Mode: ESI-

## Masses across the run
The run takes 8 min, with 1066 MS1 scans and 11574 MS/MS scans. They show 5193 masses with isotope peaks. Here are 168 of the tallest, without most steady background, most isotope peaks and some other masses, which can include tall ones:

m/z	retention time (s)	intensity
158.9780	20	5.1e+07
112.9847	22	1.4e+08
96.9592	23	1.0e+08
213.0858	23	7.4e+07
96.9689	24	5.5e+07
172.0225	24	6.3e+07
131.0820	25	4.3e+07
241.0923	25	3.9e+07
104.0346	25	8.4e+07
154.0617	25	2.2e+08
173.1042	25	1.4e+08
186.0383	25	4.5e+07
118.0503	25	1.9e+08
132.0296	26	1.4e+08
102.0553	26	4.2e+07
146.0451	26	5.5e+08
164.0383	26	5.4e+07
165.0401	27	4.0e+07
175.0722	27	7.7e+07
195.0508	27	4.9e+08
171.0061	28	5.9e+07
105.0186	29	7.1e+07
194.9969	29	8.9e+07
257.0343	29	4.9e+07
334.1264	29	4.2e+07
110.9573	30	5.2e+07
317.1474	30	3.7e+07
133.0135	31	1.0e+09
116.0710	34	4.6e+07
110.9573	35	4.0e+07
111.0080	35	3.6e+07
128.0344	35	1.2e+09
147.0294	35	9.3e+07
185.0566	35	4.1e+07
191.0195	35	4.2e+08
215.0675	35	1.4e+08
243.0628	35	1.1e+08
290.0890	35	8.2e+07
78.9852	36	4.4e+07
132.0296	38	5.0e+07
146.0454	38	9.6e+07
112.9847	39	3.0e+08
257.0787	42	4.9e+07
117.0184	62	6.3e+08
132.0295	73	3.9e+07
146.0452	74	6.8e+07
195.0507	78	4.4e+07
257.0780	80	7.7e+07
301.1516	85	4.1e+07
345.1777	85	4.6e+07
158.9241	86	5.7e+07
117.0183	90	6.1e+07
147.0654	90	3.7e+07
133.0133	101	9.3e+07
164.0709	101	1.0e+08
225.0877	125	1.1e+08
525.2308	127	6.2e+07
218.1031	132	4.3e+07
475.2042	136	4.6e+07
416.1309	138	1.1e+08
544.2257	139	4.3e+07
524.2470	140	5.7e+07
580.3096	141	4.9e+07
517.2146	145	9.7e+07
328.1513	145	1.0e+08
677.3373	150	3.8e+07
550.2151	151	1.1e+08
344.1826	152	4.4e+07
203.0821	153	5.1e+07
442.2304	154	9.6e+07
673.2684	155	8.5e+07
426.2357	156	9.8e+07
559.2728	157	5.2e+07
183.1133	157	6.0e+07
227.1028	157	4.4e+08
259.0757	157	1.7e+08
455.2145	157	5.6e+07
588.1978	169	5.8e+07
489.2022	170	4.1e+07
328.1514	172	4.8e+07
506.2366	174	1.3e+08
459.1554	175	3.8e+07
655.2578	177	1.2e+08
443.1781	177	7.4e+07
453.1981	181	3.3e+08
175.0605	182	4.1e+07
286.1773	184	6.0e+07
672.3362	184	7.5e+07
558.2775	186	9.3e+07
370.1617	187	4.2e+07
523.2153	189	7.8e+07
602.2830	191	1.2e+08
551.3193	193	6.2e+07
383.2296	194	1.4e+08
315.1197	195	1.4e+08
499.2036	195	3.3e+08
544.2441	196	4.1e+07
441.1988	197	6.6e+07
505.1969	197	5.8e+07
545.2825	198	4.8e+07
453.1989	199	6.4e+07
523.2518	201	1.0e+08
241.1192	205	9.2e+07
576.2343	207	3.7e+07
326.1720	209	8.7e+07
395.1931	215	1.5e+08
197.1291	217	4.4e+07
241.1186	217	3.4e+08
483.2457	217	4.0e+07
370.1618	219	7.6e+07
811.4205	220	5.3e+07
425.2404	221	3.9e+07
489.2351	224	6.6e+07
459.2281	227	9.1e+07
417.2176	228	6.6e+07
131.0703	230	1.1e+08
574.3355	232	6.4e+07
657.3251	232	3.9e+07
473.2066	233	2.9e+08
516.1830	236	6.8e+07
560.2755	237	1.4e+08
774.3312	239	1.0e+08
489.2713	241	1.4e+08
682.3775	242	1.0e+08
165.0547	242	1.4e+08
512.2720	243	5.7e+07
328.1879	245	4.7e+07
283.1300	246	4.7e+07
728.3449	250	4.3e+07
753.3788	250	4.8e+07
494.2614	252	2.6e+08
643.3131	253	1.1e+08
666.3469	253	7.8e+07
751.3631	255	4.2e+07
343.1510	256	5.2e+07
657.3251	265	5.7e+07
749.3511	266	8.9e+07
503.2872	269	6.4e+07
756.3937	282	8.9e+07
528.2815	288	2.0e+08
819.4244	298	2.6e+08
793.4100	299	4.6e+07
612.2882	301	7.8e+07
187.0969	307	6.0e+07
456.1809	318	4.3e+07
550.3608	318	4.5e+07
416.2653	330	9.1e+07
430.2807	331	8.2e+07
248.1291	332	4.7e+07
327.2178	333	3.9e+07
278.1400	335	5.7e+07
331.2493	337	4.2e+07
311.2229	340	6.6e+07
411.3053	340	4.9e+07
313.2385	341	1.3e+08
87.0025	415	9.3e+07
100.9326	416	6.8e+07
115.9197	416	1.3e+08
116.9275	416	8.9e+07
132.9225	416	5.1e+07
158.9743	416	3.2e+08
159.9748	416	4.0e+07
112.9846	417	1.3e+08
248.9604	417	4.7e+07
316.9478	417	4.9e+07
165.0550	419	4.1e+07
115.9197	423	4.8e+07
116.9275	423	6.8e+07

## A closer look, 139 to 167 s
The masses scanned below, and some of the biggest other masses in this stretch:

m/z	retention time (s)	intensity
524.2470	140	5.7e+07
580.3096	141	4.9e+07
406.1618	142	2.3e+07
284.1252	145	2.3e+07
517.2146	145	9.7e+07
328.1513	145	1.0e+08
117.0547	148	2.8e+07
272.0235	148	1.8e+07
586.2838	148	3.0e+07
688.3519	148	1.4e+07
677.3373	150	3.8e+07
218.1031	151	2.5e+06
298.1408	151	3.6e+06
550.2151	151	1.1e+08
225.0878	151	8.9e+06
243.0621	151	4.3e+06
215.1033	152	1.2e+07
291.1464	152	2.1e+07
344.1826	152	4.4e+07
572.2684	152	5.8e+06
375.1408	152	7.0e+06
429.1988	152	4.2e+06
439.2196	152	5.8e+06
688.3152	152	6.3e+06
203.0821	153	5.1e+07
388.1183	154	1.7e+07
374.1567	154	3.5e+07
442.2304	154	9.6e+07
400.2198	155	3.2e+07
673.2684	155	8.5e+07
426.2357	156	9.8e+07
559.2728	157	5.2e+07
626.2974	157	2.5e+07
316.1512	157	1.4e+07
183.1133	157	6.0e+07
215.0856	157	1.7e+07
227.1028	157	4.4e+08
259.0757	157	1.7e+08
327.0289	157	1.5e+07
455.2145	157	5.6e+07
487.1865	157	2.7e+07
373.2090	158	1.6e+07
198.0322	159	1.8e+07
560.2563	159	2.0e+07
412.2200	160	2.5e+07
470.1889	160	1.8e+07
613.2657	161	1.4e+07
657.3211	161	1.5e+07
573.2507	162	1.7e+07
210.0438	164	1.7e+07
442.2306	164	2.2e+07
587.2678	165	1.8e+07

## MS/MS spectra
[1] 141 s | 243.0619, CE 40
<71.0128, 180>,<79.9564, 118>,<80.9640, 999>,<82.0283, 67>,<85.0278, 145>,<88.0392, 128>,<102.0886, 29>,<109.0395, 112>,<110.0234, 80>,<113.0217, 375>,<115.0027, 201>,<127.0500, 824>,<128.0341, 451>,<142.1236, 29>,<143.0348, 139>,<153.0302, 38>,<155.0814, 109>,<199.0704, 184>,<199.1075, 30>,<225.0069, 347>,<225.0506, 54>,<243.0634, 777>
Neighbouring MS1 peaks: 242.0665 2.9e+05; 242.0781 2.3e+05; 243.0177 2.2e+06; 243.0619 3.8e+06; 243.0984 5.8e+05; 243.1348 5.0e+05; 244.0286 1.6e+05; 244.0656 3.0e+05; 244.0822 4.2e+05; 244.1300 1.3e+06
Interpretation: Precursor loses CO2 to 199.0704. Fragments with one fitting formula: 128.0341 C5H6NO3-, 115.0027 C4H3O4-, 109.0395 C5H5N2O-, 88.0392 C3H6NO2-, 71.0128 C3H3O2-. No formula scored well. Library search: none.

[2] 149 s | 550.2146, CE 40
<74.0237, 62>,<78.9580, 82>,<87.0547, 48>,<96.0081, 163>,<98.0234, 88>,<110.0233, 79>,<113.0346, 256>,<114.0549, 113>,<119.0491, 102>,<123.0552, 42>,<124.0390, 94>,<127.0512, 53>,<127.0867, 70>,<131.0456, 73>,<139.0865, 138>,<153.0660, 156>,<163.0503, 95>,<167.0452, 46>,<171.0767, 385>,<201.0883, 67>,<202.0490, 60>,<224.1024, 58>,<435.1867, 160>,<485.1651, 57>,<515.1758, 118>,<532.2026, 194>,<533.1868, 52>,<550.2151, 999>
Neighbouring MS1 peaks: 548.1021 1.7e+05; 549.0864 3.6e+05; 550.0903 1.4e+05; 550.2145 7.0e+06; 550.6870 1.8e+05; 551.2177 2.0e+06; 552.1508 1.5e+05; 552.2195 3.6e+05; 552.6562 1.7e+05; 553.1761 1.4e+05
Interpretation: Precursor loses NH3 to 533.1868, H2O to 532.2026, H2O + NH3 to 515.1758. Fragment formulas: 532.2026 C24H30N5O9-, 171.0767 C7H11N2O3-, 113.0346 C4H5N2O2-, 96.0081 C4H2NO2-. Tentatively CC(NC(=O)C(N)CC(=O)O)C(=O)NC(Cc1ccc(O)cc1)C(=O)N1CCCC1C(=O)NC(CO)C(=O)O or a related isomer (C24H33N5O10, [M-H]-).
Chance of each structure for C24H33N5O10 [M-H]-:
CC(NC(=O)C(N)CC(=O)O)C(=O)NC(Cc1ccc(O)cc1)C(=O)N1CCCC1C(=O)NC(CO)C(=O)O: 0.36
other: 0.64

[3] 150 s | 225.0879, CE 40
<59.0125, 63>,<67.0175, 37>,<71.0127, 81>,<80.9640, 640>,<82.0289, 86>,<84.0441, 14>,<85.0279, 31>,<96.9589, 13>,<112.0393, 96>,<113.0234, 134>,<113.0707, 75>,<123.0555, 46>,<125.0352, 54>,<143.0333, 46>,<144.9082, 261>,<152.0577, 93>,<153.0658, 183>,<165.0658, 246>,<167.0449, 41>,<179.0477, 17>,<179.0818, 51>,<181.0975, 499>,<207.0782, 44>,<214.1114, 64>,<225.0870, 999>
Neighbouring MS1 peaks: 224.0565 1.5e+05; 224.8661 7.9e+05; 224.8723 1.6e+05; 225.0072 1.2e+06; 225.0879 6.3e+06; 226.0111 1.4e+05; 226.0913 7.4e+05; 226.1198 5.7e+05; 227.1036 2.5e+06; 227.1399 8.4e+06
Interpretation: Precursor loses CO2 to 181.0975, C2H4O2 to 165.0658. Peaks explained: 181.0975 C9H13N2O2-, 165.0658 C8H9N2O2-. Composition C10H13N2O4-; not identified further. Class: Carboxylic acids and derivatives.

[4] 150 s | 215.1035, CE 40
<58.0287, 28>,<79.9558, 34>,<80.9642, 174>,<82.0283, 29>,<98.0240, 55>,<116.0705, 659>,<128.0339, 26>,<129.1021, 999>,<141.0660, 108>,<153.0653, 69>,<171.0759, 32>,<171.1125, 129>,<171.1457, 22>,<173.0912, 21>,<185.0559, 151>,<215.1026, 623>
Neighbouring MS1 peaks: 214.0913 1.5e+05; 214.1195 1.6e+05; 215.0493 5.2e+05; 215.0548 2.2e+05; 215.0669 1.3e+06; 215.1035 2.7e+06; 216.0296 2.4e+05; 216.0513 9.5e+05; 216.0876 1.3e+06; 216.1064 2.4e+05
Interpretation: Assigned product ions: 185.0559 C7H9N2O4-, 129.1021 C6H13N2O-, 116.0705 C5H10NO2-. Composition C9H15N2O4-; not identified further. Class: Carboxylic acids and derivatives.

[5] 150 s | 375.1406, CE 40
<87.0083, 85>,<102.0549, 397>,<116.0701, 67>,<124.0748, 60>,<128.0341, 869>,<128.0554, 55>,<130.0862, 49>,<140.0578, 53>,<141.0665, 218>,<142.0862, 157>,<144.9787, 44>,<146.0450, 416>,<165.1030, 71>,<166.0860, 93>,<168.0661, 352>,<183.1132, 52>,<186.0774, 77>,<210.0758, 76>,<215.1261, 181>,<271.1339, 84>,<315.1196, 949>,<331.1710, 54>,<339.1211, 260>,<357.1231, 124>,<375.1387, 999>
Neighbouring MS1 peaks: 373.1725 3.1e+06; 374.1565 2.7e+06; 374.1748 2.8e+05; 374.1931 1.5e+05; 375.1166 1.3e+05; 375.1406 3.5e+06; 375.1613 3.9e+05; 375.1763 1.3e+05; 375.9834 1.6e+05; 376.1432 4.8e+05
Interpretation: Fragments with one fitting formula: 128.0341 C5H6NO3-, 116.0701 C5H10NO2-, 102.0549 C4H8NO2-, 87.0083 C3H3O3-. No formula scored well. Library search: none.

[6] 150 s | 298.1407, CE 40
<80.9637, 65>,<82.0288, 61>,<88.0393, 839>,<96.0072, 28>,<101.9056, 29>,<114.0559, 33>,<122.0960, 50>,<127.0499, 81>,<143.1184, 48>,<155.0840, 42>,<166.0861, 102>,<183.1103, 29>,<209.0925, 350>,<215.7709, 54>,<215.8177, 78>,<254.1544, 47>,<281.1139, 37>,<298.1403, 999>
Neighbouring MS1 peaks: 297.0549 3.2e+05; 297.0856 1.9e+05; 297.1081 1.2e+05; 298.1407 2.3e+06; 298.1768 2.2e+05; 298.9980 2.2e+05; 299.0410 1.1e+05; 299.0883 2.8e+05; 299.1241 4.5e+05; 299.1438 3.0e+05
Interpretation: Assigned ions: 209.0925 C10H13N2O3-, 166.0861 C9H12NO2-, 88.0393 C3H6NO2-. Composition C13H20N3O5-; not identified further.

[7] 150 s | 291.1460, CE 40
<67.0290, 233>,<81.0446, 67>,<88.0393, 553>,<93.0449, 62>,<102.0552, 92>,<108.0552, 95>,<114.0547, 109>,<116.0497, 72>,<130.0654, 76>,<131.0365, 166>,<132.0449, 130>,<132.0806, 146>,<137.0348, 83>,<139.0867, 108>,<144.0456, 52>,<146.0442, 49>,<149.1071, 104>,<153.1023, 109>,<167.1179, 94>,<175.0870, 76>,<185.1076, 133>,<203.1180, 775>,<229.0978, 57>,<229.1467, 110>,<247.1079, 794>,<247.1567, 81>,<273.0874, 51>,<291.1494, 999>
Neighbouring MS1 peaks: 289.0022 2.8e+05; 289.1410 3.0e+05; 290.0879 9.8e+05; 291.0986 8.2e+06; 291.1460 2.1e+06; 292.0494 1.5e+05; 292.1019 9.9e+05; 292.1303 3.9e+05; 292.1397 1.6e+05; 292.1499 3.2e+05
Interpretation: Fragments with one fitting formula: 132.0806 C9H10N-, 114.0547 C5H8NO2-, 102.0552 C4H8NO2-, 88.0393 C3H6NO2-, 67.0290 C3H3N2-. Formula candidates: C14H19N4O3-, score 0.51. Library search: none. The spectrum may be mixed.

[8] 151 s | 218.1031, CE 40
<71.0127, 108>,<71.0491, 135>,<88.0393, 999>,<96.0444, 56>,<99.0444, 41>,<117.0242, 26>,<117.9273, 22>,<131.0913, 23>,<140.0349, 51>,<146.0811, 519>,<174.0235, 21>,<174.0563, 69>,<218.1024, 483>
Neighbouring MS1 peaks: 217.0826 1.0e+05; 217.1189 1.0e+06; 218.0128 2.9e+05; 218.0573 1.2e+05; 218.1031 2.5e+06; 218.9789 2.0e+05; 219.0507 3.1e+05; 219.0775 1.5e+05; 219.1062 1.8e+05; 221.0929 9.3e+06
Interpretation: Fragment formulas: 146.0811 C6H12NO3-, 88.0393 C3H6NO2-, 71.0491 C4H7O-, 71.0127 C3H3O2-. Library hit: pantothenic acid; C9H17NO5; [M-H]-; CC(C)(CO)C(O)C(=O)NCCC(=O)O. Regioisomers cannot be ruled out by MS2. Compound class: Organic oxygen compounds / Organooxygen compounds.

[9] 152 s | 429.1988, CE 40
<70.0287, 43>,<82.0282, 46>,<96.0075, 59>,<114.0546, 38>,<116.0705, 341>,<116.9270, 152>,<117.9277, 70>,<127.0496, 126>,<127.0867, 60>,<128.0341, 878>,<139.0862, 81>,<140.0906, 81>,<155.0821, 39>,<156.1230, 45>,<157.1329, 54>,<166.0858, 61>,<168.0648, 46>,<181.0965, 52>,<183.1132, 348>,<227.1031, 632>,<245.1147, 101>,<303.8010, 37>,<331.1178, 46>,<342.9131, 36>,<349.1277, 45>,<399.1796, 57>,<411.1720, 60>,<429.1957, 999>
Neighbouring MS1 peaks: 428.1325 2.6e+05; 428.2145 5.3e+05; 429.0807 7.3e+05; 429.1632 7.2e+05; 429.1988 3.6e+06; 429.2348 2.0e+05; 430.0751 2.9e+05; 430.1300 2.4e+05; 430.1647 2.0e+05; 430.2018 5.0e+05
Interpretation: Composition C18H29N4O8-; not identified further. This ion alone may not settle the call.

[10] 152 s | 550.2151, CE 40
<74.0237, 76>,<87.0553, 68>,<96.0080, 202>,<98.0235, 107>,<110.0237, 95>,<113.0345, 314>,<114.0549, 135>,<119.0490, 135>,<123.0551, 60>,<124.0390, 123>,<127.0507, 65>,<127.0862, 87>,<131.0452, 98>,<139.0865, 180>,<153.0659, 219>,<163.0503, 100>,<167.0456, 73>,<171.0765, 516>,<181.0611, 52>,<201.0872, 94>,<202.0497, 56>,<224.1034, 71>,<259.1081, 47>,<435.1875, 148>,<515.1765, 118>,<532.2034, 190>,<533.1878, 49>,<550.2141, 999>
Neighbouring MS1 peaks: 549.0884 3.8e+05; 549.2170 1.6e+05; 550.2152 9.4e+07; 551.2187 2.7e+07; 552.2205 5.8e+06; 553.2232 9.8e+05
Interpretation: Precursor loses H2O to 532.2034, H2O + NH3 to 515.1765. Assigned ions: 171.0765 C7H11N2O3-, 113.0345 C4H5N2O2-. Tentatively CC(NC(=O)C(N)CC(=O)O)C(=O)NC(Cc1ccc(O)cc1)C(=O)N1CCCC1C(=O)NC(CO)C(=O)O or a related isomer (C24H33N5O10, [M-H]-).
Chance of each structure for C24H33N5O10 [M-H]-:
CC(NC(=O)C(N)CC(=O)O)C(=O)NC(Cc1ccc(O)cc1)C(=O)N1CCCC1C(=O)NC(CO)C(=O)O: 0.36
other: 0.64

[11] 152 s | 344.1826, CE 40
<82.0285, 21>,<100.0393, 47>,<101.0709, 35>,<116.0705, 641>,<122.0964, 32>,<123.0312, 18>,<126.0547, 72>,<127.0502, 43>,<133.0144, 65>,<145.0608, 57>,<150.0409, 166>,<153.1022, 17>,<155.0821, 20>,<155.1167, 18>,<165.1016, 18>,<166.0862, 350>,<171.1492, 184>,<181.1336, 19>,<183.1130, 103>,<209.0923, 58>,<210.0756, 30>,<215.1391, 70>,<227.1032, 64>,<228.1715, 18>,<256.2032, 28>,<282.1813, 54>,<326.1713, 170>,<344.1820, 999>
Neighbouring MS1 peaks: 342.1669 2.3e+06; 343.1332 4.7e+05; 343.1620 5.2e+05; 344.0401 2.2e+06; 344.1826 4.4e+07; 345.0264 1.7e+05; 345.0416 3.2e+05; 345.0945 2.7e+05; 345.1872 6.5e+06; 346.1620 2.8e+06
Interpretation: Precursor loses H2O to 326.1713, C5H7NO3 to 215.1391. Fragments: 326.1713 C15H24N3O5-, 171.1492 C9H19N2O-, 166.0862 C9H12NO2-, 116.0705 C5H10NO2-. Tentatively Glu-Val-Val, CC(C)C(NC(=O)C(NC(=O)C(N)CCC(=O)O)C(C)C)C(=O)O or a related isomer (C15H27N3O6, [M-H]-).
Chance of each structure for C15H27N3O6 [M-H]-:
Glu-Val-Val, CC(C)C(NC(=O)C(NC(=O)C(N)CCC(=O)O)C(C)C)C(=O)O: 0.31
other: 0.69

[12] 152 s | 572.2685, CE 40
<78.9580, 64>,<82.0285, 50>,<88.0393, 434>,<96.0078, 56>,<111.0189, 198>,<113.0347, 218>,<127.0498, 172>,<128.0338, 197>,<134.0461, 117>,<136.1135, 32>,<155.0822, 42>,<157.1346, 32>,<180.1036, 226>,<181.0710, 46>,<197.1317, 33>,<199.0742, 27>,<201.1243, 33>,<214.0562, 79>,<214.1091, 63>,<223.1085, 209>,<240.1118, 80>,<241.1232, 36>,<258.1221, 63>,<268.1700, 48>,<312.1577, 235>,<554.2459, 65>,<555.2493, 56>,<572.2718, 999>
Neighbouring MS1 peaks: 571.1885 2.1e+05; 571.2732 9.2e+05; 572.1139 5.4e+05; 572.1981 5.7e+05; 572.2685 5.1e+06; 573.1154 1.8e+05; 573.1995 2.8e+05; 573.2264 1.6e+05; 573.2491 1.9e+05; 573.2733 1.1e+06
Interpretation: Fragments with one fitting formula: 88.0393 C3H6NO2-. No formula scored well. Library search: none.

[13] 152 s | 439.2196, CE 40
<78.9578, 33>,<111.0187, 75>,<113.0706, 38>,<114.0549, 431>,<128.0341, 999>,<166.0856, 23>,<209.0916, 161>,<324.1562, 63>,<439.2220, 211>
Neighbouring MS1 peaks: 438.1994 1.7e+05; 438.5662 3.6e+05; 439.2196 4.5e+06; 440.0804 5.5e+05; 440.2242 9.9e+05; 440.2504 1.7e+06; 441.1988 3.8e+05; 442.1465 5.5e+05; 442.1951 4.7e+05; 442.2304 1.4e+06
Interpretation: Peaks explained: 209.0916 C10H13N2O3-, 128.0341 C5H6NO3-, 114.0549 C5H8NO2-, 111.0187 C4H3N2O2-. Best ion formula, uncertain: C20H31N4O7-.

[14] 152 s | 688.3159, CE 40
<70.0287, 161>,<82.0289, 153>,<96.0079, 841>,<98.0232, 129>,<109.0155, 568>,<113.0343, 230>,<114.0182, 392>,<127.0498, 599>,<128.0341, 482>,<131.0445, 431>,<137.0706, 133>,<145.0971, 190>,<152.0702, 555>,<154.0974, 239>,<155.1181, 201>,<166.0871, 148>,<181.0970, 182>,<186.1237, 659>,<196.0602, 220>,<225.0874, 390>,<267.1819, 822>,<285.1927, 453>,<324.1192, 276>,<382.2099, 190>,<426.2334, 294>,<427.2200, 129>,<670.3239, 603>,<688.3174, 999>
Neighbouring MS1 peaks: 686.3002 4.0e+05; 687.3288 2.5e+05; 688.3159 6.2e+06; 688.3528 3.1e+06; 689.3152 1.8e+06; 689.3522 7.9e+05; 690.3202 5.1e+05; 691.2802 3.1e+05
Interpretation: Fragments with one fitting formula: 128.0341 C5H6NO3-, 114.0182 C4H4NO3-, 82.0289 C4H4NO-, 70.0287 C3H4NO-. No formula scored well. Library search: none.

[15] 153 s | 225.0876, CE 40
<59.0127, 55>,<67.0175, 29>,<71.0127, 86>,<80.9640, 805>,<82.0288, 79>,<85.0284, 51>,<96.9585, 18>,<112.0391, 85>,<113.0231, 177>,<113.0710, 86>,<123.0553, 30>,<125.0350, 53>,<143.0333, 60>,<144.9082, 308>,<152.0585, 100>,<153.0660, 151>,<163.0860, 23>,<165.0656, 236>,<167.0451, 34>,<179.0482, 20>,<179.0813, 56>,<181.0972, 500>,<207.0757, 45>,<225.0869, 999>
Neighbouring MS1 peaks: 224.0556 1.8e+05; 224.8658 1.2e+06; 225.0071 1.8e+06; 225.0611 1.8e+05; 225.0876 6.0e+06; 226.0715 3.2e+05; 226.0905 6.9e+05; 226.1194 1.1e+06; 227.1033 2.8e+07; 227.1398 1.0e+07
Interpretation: Precursor loses CO2 to 181.0972, C2H4O2 to 165.0656. Fragments: 181.0972 C9H13N2O2-, 165.0656 C8H9N2O2-. Composition C10H13N2O4-; not identified further. Class: Carboxylic acids and derivatives.

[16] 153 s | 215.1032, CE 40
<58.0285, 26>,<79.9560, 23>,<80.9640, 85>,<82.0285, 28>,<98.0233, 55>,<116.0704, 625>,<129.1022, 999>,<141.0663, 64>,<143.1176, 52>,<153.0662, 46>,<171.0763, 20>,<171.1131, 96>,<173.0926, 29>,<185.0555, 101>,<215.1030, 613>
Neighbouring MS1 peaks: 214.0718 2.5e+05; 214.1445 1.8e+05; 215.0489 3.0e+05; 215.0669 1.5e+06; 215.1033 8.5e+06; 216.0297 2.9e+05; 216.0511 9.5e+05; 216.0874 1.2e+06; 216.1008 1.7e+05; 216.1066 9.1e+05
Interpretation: Precursor loses C3H2O3 to 129.1022. Fragments: 185.0555 C7H9N2O4-, 129.1022 C6H13N2O-, 116.0704 C5H10NO2-. Tentatively 2-[(2-acetamidoacetyl)amino]-3-methylbutanoic acid, CC(=O)NCC(=O)NC(C(=O)O)C(C)C or a related isomer (C9H16N2O4, [M-H]-). Class: Carboxylic acids and derivatives.

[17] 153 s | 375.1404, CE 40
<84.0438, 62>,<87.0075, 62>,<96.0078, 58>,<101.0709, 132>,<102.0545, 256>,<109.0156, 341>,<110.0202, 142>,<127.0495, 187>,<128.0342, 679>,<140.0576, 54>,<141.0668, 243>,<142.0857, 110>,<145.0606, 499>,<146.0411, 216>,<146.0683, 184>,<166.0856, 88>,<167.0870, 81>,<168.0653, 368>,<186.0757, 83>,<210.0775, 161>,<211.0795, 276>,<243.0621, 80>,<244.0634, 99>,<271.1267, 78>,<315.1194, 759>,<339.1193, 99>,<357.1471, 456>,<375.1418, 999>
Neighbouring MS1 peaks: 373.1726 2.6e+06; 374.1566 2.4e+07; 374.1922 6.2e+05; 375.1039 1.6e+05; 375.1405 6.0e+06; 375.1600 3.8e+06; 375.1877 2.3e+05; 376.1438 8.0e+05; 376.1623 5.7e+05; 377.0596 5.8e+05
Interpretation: Precursor loses C2H4O2 to 315.1194. Fragments with one fitting formula: 128.0342 C5H6NO3-, 102.0545 C4H8NO2-, 101.0709 C4H9N2O-, 87.0075 C3H3O3-. Formula candidates: C15H23N2O9-, score 0.42. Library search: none.

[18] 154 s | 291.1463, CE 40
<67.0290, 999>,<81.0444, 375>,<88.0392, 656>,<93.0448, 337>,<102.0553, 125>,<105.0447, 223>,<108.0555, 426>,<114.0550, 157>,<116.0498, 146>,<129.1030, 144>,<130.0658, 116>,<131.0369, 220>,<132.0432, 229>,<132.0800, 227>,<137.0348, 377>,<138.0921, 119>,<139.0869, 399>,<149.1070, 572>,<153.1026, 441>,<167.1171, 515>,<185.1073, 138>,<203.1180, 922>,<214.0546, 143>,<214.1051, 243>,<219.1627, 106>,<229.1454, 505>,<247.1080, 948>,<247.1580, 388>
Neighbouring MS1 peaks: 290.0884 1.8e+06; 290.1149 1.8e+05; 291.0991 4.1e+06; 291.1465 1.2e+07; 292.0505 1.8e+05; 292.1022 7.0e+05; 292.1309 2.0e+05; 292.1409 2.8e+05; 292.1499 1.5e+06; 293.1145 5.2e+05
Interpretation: Formula candidates: C14H19N4O3-, score 0.87. If C14H19N4O3-: fragments: 247.1080 C13H15N2O3-, 203.1180 C12H15N2O-, 167.1171 C9H15N2O-, 149.1070 C9H13N2-, 88.0392 C3H6NO2-, 67.0290 C3H3N2-. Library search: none.

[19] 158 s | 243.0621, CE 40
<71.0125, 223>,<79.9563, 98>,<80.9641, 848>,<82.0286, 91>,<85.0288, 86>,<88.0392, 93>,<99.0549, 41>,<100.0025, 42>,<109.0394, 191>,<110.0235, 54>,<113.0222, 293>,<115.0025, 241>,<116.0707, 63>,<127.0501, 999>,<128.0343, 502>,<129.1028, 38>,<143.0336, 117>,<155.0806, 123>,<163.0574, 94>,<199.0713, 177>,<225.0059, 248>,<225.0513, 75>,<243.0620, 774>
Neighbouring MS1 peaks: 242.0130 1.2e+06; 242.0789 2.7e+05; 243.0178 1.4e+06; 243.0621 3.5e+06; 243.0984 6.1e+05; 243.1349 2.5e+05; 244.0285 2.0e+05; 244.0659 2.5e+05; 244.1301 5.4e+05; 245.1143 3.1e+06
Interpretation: Peaks explained: 128.0343 C5H6NO3-, 127.0501 C5H7N2O2-, 115.0025 C4H3O4-, 113.0222 C5H5O3-, 109.0394 C5H5N2O-, 71.0125 C3H3O2-. Composition C9H11N2O6-; not identified further.

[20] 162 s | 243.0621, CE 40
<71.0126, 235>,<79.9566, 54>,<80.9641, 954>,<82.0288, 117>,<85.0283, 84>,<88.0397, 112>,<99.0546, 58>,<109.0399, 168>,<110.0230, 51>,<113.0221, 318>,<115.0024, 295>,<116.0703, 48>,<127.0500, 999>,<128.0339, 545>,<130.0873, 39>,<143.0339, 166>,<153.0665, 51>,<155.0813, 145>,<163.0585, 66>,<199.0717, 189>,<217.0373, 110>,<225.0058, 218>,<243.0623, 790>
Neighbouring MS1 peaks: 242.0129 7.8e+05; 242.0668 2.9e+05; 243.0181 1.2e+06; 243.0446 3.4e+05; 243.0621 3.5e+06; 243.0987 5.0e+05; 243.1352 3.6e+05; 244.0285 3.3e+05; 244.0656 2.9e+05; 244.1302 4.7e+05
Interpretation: Peaks explained: 128.0339 C5H6NO3-, 127.0500 C5H7N2O2-, 113.0221 C5H5O3-. Composition C9H11N2O6-; not identified further.

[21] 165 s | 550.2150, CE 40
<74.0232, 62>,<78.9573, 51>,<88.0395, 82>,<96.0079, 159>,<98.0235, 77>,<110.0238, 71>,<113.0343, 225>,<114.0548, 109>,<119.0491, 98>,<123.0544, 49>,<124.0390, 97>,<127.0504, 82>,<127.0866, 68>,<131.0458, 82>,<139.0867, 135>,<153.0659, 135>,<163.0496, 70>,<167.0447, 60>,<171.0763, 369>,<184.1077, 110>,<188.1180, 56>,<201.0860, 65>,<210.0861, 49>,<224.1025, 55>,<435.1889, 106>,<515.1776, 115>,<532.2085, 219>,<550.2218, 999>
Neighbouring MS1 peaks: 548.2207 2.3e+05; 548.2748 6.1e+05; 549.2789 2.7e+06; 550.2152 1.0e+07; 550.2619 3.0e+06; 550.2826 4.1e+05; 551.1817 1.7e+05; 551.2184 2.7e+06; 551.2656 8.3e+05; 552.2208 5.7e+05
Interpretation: Fragments with one fitting formula: 114.0548 C5H8NO2-, 110.0238 C5H4NO2-, 88.0395 C3H6NO2-, 74.0232 C2H4NO2-. Commonly read as 74.0232 (glycinate), though other structures fit. No formula scored well. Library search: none.

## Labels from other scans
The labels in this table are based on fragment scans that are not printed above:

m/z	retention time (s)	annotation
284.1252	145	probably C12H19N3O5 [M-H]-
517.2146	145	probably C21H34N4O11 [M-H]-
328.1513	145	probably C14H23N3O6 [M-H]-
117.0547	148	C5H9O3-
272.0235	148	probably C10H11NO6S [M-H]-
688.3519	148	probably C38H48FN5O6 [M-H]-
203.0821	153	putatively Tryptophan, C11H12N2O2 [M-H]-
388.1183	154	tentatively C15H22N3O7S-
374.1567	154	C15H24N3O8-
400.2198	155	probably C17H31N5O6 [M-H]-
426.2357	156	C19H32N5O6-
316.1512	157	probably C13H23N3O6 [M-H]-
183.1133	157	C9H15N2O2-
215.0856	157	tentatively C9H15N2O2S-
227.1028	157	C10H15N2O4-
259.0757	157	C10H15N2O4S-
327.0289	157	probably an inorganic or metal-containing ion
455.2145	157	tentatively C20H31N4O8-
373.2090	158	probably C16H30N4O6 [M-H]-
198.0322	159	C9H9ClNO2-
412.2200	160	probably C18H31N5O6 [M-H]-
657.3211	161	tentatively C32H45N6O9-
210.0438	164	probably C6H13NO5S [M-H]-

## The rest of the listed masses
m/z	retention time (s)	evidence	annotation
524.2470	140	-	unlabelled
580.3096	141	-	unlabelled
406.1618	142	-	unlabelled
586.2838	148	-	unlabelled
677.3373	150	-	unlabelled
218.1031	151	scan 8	putatively pantothenic acid, C9H17NO5 [M-H]-
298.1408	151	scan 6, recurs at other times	C13H20N3O5- (perhaps background, or a peak's tail)
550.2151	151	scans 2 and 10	tentatively CC(NC(=O)C(N)CC(=O)O)C(=O)NC(Cc1ccc(O)cc1)C(=O)N1CCCC1C(=O)NC(CO)C(=O)O or an isomer, C24H33N5O10 [M-H]-
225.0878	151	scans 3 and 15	C10H13N2O4-
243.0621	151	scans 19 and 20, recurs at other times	C9H11N2O6- (perhaps background, or a peak's tail)
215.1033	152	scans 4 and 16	tentatively 2-[(2-acetamidoacetyl)amino]-3-methylbutanoic acid or an isomer, C9H16N2O4 [M-H]-
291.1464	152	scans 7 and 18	unlabelled
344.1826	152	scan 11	tentatively Glu-Val-Val or an isomer, C15H27N3O6 [M-H]-
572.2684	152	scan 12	unlabelled
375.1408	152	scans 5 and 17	unlabelled
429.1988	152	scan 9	probably C18H29N4O8-
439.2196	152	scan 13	tentatively C20H31N4O7-
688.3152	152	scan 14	unlabelled
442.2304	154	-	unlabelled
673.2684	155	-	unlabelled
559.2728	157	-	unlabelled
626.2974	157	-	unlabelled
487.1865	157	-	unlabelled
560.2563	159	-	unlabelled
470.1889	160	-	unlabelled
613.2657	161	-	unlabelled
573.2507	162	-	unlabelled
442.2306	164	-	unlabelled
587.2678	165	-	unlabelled